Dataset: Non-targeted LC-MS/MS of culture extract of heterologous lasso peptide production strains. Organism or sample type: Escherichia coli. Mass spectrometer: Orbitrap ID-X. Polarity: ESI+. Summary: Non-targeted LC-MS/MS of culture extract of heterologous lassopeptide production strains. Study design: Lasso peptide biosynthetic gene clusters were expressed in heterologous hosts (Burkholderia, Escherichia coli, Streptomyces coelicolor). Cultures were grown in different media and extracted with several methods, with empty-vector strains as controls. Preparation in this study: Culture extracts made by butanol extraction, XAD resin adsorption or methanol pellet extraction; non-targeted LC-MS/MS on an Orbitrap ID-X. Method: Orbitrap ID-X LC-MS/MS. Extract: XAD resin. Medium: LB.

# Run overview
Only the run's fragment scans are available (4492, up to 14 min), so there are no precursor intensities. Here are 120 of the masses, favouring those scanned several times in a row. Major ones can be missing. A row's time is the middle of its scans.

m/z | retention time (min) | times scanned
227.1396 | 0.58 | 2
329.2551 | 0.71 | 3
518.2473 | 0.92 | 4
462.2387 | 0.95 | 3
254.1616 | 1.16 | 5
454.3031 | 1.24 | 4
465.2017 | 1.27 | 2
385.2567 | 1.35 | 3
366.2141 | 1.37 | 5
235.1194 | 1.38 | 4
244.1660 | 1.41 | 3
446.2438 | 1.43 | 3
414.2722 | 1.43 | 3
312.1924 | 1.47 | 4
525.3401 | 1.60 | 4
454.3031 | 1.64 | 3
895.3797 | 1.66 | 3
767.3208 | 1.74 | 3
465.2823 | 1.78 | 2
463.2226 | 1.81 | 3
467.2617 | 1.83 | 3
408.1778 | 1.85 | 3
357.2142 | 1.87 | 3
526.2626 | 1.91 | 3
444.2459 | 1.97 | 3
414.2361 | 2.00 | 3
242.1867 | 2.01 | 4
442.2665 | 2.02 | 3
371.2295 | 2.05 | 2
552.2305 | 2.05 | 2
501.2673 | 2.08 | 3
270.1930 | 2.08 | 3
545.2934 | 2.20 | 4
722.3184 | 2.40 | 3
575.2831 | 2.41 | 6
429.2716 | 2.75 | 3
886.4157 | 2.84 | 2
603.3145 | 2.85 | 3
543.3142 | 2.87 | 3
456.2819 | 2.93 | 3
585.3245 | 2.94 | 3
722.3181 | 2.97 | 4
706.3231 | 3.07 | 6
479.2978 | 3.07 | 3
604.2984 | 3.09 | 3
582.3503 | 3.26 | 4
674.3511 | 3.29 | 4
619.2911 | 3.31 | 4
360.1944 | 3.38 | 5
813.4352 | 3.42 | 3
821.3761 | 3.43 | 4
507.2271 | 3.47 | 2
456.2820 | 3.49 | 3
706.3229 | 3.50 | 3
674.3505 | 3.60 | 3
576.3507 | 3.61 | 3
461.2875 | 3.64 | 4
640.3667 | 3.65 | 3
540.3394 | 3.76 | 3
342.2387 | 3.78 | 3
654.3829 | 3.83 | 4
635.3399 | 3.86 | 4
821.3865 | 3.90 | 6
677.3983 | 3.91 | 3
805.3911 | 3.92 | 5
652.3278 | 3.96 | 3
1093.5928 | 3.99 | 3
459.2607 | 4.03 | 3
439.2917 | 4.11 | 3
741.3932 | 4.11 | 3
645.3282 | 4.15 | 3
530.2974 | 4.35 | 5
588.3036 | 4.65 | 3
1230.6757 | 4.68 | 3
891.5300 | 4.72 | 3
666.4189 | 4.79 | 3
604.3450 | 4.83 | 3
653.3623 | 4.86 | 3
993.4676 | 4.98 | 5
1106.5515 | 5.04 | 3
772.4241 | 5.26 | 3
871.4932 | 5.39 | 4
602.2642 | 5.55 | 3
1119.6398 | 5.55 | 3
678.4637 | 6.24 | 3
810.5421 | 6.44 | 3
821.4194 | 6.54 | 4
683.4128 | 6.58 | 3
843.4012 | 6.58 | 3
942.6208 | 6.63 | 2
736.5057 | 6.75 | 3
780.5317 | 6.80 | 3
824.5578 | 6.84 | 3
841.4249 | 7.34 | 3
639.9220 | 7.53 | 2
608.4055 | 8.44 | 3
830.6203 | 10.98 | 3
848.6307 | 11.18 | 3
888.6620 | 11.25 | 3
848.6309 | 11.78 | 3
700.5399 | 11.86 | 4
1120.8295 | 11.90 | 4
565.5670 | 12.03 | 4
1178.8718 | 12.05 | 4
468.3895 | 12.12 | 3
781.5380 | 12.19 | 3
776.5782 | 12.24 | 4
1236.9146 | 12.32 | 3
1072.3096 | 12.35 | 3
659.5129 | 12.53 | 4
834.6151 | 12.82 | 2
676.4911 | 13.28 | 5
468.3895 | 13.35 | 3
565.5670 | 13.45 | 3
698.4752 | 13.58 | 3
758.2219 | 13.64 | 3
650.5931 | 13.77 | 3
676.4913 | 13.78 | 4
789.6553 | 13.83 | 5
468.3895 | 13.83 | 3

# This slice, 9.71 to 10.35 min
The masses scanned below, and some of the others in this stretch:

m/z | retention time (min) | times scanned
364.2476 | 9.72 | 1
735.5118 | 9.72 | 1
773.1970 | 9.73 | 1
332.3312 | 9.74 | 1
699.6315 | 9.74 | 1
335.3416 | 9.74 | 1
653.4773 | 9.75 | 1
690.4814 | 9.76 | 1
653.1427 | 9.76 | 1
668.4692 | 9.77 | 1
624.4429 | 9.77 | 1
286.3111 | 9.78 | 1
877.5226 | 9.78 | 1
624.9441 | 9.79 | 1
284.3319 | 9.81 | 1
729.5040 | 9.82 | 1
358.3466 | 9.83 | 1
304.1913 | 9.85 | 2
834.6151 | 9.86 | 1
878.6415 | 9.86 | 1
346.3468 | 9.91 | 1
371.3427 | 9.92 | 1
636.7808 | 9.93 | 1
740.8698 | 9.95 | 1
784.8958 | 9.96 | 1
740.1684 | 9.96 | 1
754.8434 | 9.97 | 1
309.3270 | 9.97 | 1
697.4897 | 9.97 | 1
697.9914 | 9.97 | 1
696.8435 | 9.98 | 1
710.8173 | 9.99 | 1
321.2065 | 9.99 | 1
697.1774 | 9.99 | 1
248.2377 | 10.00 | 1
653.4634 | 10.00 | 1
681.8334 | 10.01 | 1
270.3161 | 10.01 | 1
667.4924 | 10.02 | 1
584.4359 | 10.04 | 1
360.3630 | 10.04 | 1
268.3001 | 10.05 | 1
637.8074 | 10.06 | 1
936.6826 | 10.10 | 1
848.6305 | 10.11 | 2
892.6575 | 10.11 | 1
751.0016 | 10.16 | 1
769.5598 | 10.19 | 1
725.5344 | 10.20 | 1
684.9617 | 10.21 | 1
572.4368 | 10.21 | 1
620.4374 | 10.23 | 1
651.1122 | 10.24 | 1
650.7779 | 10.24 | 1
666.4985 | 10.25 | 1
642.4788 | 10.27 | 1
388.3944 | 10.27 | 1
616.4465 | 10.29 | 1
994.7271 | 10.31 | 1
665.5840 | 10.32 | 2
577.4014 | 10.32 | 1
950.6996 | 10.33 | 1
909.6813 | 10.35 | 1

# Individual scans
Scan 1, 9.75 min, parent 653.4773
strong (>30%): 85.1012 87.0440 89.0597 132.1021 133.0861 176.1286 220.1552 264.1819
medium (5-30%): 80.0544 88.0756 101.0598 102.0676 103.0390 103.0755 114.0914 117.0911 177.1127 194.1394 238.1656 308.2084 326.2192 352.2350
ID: Small ions: 133.0861 C6H13O3+, 132.1021 C6H14NO2+, 117.0911 C6H13O2+, 114.0914 C6H12NO+, 103.0755 C5H11O2+, 103.0390 C4H7O3+, 101.0598 C5H9O2+, 89.0597 C4H9O2+, 88.0756 C4H10NO+, 87.0440 C4H7O2+, 85.1012 C6H13+. Possible markers: 133.0861 (polyethylene glycol unit), 89.0597 (polyethylene glycol unit).

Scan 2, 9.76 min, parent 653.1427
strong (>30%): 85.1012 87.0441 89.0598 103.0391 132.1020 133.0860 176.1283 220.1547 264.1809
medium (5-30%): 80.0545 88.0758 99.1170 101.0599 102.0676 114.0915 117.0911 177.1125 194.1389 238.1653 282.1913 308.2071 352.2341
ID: Small ions: 133.0860 C6H13O3+, 132.1020 C6H14NO2+, 117.0911 C6H13O2+, 114.0915 C6H12NO+, 103.0391 C4H7O3+, 101.0599 C5H9O2+, 99.1170 C7H15+, 89.0598 C4H9O2+, 88.0758 C4H10NO+, 87.0441 C4H7O2+, 85.1012 C6H13+. Possible markers: 133.0860 (polyethylene glycol unit), 89.0598 (polyethylene glycol unit).

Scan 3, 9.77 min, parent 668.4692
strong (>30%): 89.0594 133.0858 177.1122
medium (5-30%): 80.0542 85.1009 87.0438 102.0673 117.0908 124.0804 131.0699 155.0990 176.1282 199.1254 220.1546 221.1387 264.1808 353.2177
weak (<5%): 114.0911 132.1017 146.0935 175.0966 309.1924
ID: Small ions: 133.0858 C6H13O3+, 117.0908 C6H13O2+, 89.0594 C4H9O2+, 87.0438 C4H7O2+, 85.1009 C6H13+. Possible markers: 133.0858 (polyethylene glycol unit), 89.0594 (polyethylene glycol unit).

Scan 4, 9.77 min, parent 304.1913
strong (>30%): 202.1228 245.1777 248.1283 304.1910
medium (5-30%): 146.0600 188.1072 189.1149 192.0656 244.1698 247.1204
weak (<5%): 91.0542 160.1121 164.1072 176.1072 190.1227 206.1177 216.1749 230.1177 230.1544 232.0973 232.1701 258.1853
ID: Composition C18H26NO3+; not identified further.
Annotated peaks: 146.0600: C9H8NO+; 164.1072: C10H14NO+; 176.1072: C11H14NO+; 188.1072: C12H14NO+; 189.1149: C12H15NO+•; 190.1227: C12H16NO+; 192.0656: C10H10NO3+; 202.1228: C13H16NO+; 216.1749: C15H22N+ (C3H4O3 lost); 244.1698: C16H22NO+ (C2H4O2 lost); 245.1777: C16H23NO+•; 247.1204: C14H17NO3+•; 248.1283: C14H18NO3+ (C4H8 lost); 304.1910: precursor

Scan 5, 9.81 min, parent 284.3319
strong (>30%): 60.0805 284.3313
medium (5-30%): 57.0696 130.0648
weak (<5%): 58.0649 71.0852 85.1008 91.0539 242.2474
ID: Composition C19H42N+; not identified further.
Annotated peaks: 57.0696: C4H9+; 58.0649: C3H8N+; 60.0805: C3H10N+; 71.0852: C5H11+; 284.3313: precursor

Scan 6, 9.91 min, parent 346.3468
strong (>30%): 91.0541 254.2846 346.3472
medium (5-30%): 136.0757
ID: Composition C24H44N+; not identified further. Likely class: Benzene and substituted derivatives.
Annotated peaks: 91.0541: C7H7+; 254.2846: C17H36N+ (C7H8 lost); 346.3472: precursor

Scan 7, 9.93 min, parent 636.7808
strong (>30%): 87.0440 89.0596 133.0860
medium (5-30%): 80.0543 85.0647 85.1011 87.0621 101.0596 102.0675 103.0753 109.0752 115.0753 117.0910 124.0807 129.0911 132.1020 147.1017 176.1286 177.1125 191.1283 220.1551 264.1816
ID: Small ions: 147.1017 C7H15O3+, 133.0860 C6H13O3+, 132.1020 C6H14NO2+, 129.0911 C7H13O2+, 117.0910 C6H13O2+, 115.0753 C6H11O2+, 103.0753 C5H11O2+, 101.0596 C5H9O2+, 89.0596 C4H9O2+, 87.0440 C4H7O2+, 85.1011 C6H13+, 85.0647 C5H9O+. Possible markers: 133.0860 (polyethylene glycol unit), 89.0596 (polyethylene glycol unit).

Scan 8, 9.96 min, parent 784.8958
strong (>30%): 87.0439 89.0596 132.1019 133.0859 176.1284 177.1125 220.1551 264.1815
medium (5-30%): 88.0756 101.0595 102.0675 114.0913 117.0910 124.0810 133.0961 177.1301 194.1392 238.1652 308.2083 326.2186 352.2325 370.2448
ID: Small ions: 133.0859 C6H13O3+, 132.1019 C6H14NO2+, 117.0910 C6H13O2+, 114.0913 C6H12NO+, 101.0595 C5H9O2+, 89.0596 C4H9O2+, 88.0756 C4H10NO+, 87.0439 C4H7O2+. Possible markers: 133.0859 (polyethylene glycol unit), 89.0596 (polyethylene glycol unit).

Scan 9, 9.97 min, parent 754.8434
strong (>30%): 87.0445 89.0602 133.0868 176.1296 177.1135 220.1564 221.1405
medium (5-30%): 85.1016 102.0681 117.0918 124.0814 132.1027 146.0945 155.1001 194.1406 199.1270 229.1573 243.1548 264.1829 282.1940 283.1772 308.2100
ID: Small ions: 89.0602 C4H9O2+, 87.0445 C4H7O2+, 85.1016 C6H13+. Possible markers: 89.0602 (polyethylene glycol unit).

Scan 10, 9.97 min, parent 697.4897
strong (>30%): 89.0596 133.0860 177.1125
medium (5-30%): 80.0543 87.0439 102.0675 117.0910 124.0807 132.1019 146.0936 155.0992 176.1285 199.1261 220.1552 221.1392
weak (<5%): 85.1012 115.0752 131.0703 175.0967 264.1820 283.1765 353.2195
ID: Small ions: 133.0860 C6H13O3+, 132.1019 C6H14NO2+, 117.0910 C6H13O2+, 89.0596 C4H9O2+, 87.0439 C4H7O2+. Possible markers: 133.0860 (polyethylene glycol unit), 89.0596 (polyethylene glycol unit).

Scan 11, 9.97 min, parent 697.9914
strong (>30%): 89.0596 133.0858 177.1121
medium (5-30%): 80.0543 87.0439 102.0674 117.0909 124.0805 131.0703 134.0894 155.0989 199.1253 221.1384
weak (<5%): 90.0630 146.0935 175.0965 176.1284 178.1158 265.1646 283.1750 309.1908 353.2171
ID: Small ions: 133.0858 C6H13O3+, 131.0703 C6H11O3+, 117.0909 C6H13O2+, 89.0596 C4H9O2+, 87.0439 C4H7O2+. Possible markers: 133.0858 (polyethylene glycol unit), 89.0596 (polyethylene glycol unit).

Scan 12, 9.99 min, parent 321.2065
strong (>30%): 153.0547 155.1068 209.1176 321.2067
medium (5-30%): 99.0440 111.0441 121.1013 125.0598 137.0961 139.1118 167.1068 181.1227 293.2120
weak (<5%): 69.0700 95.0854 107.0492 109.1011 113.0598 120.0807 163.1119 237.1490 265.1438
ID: C19H29O4+; most likely C19H28O4 as [M+H]+. No structure assigned.
Annotated peaks: 95.0854: C7H11+; 99.0440: C5H7O2+; 109.1011: C8H13+; 111.0441: C6H7O2+; 121.1013: C9H13+; 125.0598: C7H9O2+; 137.0961: C9H13O+; 139.1118: C9H15O+; 153.0547: C8H9O3+; 155.1068: C9H15O2+; 167.1068: C10H15O2+; 181.1227: C11H17O2+; 209.1176: C12H17O3+; 265.1438: C15H21O4+ (C4H8 lost); 293.2120: C18H29O3+ (CO lost); 321.2067: precursor

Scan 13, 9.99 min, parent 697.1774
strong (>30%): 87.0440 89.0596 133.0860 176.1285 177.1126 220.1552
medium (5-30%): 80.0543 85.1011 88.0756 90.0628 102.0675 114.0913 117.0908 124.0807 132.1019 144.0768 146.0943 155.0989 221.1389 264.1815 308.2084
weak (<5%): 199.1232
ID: Small ions: 144.0768 C5H10N3O2+, 133.0860 C6H13O3+, 132.1019 C6H14NO2+, 117.0908 C6H13O2+, 114.0913 C6H12NO+, 89.0596 C4H9O2+, 88.0756 C4H10NO+, 87.0440 C4H7O2+, 85.1011 C6H13+. Possible markers: 133.0860 (polyethylene glycol unit), 89.0596 (polyethylene glycol unit).

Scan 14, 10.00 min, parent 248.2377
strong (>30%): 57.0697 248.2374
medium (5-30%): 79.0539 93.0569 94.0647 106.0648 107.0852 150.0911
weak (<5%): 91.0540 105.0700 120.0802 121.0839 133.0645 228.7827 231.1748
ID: Small ions: 120.0802 C8H10N+, 107.0852 C8H11+, 106.0648 C7H8N+, 94.0647 C6H8N+, 91.0540 C7H7+, 79.0539 C6H7+, 57.0697 C4H9+.

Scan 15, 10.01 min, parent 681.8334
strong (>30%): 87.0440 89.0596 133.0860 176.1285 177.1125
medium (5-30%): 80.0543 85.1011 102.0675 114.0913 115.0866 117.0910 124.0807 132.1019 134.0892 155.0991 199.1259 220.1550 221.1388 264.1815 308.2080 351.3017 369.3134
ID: Small ions: 133.0860 C6H13O3+, 132.1019 C6H14NO2+, 117.0910 C6H13O2+, 115.0866 C5H11N2O+, 114.0913 C6H12NO+, 89.0596 C4H9O2+, 87.0440 C4H7O2+, 85.1011 C6H13+. Possible markers: 133.0860 (polyethylene glycol unit), 89.0596 (polyethylene glycol unit).

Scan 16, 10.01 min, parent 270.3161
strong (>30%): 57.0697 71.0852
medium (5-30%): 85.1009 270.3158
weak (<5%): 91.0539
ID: Composition C18H40N+; not identified further.
Annotated peaks: 57.0697: C4H9+; 71.0852: C5H11+; 85.1009: C6H13+; 270.3158: precursor

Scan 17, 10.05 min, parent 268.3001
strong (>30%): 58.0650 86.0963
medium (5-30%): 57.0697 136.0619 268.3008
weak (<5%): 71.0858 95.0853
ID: Composition C18H38N+; not identified further.
Annotated peaks: 57.0697: C4H9+; 58.0650: C3H8N+; 86.0963: C5H12N+; 268.3008: precursor

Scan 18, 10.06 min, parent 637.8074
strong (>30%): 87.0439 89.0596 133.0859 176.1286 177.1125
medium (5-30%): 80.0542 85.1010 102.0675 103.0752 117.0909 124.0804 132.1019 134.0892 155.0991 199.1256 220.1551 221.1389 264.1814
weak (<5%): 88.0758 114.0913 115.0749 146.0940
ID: Small ions: 133.0859 C6H13O3+, 132.1019 C6H14NO2+, 117.0909 C6H13O2+, 103.0752 C5H11O2+, 89.0596 C4H9O2+, 87.0439 C4H7O2+, 85.1010 C6H13+. Possible markers: 133.0859 (polyethylene glycol unit), 89.0596 (polyethylene glycol unit).

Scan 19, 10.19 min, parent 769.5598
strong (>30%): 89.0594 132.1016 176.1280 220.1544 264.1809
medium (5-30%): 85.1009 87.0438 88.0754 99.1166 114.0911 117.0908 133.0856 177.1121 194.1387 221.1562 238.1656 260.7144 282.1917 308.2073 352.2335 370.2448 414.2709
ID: Small ions: 133.0856 C6H13O3+, 132.1016 C6H14NO2+, 117.0908 C6H13O2+, 114.0911 C6H12NO+, 99.1166 C7H15+, 89.0594 C4H9O2+, 88.0754 C4H10NO+, 87.0438 C4H7O2+, 85.1009 C6H13+. Possible markers: 133.0856 (polyethylene glycol unit), 89.0594 (polyethylene glycol unit).

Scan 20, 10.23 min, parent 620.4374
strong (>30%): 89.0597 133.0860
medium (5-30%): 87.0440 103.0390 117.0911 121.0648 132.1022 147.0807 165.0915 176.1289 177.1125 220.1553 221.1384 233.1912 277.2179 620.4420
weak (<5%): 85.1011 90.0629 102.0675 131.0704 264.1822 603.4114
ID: Composition C32H62NO10+; not identified further.
Annotated peaks: 85.1011: C6H13+; 87.0440: C4H7O2+; 89.0597: C4H9O2+; 103.0390: C4H7O3+; 117.0911: C6H13O2+; 121.0648: C8H9O+; 131.0704: C6H11O3+; 133.0860: C6H13O3+; 147.0807: C10H11O+; 165.0915: C10H13O2+; 176.1289: C8H18NO3+; 177.1125: C8H17O4+; 221.1384: C10H21O5+; 603.4114: C32H59O10+ (NH3 lost); 620.4420: precursor

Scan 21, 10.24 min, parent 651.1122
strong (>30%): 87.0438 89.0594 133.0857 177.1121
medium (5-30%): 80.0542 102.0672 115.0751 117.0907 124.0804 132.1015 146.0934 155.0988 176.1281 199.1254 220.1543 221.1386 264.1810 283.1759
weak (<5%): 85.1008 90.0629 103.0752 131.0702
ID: Small ions: 133.0857 C6H13O3+, 117.0907 C6H13O2+, 115.0751 C6H11O2+, 89.0594 C4H9O2+, 87.0438 C4H7O2+. Possible markers: 133.0857 (polyethylene glycol unit), 89.0594 (polyethylene glycol unit).

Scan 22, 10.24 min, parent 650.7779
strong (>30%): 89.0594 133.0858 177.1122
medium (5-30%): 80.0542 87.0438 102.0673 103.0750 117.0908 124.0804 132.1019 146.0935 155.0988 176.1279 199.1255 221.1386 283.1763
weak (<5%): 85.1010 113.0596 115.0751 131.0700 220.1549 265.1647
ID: Small ions: 133.0858 C6H13O3+, 132.1019 C6H14NO2+, 117.0908 C6H13O2+, 103.0750 C5H11O2+, 89.0594 C4H9O2+, 87.0438 C4H7O2+. Possible markers: 133.0858 (polyethylene glycol unit), 89.0594 (polyethylene glycol unit).

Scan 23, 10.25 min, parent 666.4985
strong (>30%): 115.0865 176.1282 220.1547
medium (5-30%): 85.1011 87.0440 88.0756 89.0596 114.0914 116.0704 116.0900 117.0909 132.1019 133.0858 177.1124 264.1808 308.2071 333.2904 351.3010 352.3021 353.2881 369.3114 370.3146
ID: Small ions: 133.0858 C6H13O3+, 132.1019 C6H14NO2+, 117.0909 C6H13O2+, 116.0704 C5H10NO2+, 115.0865 C5H11N2O+, 114.0914 C6H12NO+, 89.0596 C4H9O2+, 88.0756 C4H10NO+, 87.0440 C4H7O2+, 85.1011 C6H13+. Possible markers: 89.0596 (polyethylene glycol unit).

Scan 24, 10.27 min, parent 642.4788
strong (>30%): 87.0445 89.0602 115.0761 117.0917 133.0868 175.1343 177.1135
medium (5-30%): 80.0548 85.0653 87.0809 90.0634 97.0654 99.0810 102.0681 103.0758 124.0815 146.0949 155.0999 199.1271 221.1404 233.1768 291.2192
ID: Composition C32H68NO11+; not identified further.
Annotated peaks: 85.0653: C5H9O+; 87.0445: C4H7O2+; 87.0809: C5H11O+; 89.0602: C4H9O2+; 97.0654: C6H9O+; 99.0810: C6H11O+; 103.0758: C5H11O2+; 115.0761: C6H11O2+; 117.0917: C6H13O2+; 133.0868: C6H13O3+; 221.1404: C13H19NO2+•; 233.1768: C15H23NO+•

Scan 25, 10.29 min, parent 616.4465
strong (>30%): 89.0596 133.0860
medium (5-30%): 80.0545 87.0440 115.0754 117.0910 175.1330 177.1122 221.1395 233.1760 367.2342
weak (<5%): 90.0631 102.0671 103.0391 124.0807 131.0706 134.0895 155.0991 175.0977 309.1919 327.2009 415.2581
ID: Small ions: 133.0860 C6H13O3+, 117.0910 C6H13O2+, 115.0754 C6H11O2+, 89.0596 C4H9O2+, 87.0440 C4H7O2+. Possible markers: 133.0860 (polyethylene glycol unit), 89.0596 (polyethylene glycol unit).

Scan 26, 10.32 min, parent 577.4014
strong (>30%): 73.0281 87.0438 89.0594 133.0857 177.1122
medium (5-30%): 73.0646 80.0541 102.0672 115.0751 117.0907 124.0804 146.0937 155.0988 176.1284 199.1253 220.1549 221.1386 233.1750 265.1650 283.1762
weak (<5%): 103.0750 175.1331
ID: Small ions: 133.0857 C6H13O3+, 117.0907 C6H13O2+, 115.0751 C6H11O2+, 89.0594 C4H9O2+, 87.0438 C4H7O2+, 73.0646 C4H9O+, 73.0281 C3H5O2+. Possible markers: 133.0857 (polyethylene glycol unit), 89.0594 (polyethylene glycol unit).

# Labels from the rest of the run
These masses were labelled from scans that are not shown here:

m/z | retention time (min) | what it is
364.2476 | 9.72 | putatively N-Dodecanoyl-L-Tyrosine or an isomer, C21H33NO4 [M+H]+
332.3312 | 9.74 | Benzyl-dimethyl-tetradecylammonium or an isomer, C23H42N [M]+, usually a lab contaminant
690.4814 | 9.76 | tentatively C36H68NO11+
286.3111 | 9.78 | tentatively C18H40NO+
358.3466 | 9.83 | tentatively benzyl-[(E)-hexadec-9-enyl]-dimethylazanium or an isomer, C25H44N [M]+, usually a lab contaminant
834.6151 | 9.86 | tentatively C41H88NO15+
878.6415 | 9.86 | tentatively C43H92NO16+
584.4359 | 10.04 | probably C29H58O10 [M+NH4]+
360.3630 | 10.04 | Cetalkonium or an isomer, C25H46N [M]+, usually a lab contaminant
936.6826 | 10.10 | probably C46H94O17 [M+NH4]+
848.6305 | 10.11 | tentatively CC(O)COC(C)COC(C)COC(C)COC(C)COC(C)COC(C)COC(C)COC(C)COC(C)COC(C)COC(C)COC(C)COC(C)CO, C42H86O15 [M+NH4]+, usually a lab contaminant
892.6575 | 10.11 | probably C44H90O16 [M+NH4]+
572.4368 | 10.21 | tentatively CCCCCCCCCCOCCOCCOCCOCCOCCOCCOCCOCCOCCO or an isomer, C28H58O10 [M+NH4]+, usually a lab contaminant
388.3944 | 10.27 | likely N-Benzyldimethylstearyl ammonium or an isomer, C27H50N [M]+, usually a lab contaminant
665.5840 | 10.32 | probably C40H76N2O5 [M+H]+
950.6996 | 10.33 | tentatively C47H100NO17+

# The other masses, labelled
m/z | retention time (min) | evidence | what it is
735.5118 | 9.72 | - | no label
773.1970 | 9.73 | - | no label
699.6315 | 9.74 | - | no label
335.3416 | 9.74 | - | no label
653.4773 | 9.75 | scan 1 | no label
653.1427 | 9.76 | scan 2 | no label
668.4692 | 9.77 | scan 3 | no label
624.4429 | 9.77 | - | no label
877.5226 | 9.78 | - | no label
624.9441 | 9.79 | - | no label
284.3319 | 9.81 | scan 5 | C19H42N+
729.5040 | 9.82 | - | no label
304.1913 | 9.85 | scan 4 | C18H26NO3+
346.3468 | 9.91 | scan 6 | C24H44N+
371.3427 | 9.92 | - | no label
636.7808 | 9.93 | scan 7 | no label
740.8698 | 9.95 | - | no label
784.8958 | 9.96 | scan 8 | no label
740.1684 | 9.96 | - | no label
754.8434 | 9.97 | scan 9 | no label
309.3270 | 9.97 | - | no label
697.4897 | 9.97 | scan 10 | no label
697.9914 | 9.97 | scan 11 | no label
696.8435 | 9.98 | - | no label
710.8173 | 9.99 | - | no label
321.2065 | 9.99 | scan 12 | probably C19H28O4 [M+H]+
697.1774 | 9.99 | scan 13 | no label
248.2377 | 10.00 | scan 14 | no label
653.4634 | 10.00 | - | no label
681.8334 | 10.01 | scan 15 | no label
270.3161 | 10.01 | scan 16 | C18H40N+
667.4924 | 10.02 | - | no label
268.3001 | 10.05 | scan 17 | C18H38N+
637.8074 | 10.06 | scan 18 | no label
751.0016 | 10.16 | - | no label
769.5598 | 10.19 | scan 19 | no label
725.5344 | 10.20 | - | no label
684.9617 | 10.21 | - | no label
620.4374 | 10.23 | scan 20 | C32H62NO10+
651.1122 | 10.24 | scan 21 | no label
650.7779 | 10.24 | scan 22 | no label
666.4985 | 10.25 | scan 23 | no label
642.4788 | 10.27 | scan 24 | C32H68NO11+
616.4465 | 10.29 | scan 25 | no label
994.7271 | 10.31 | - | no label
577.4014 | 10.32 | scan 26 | no label
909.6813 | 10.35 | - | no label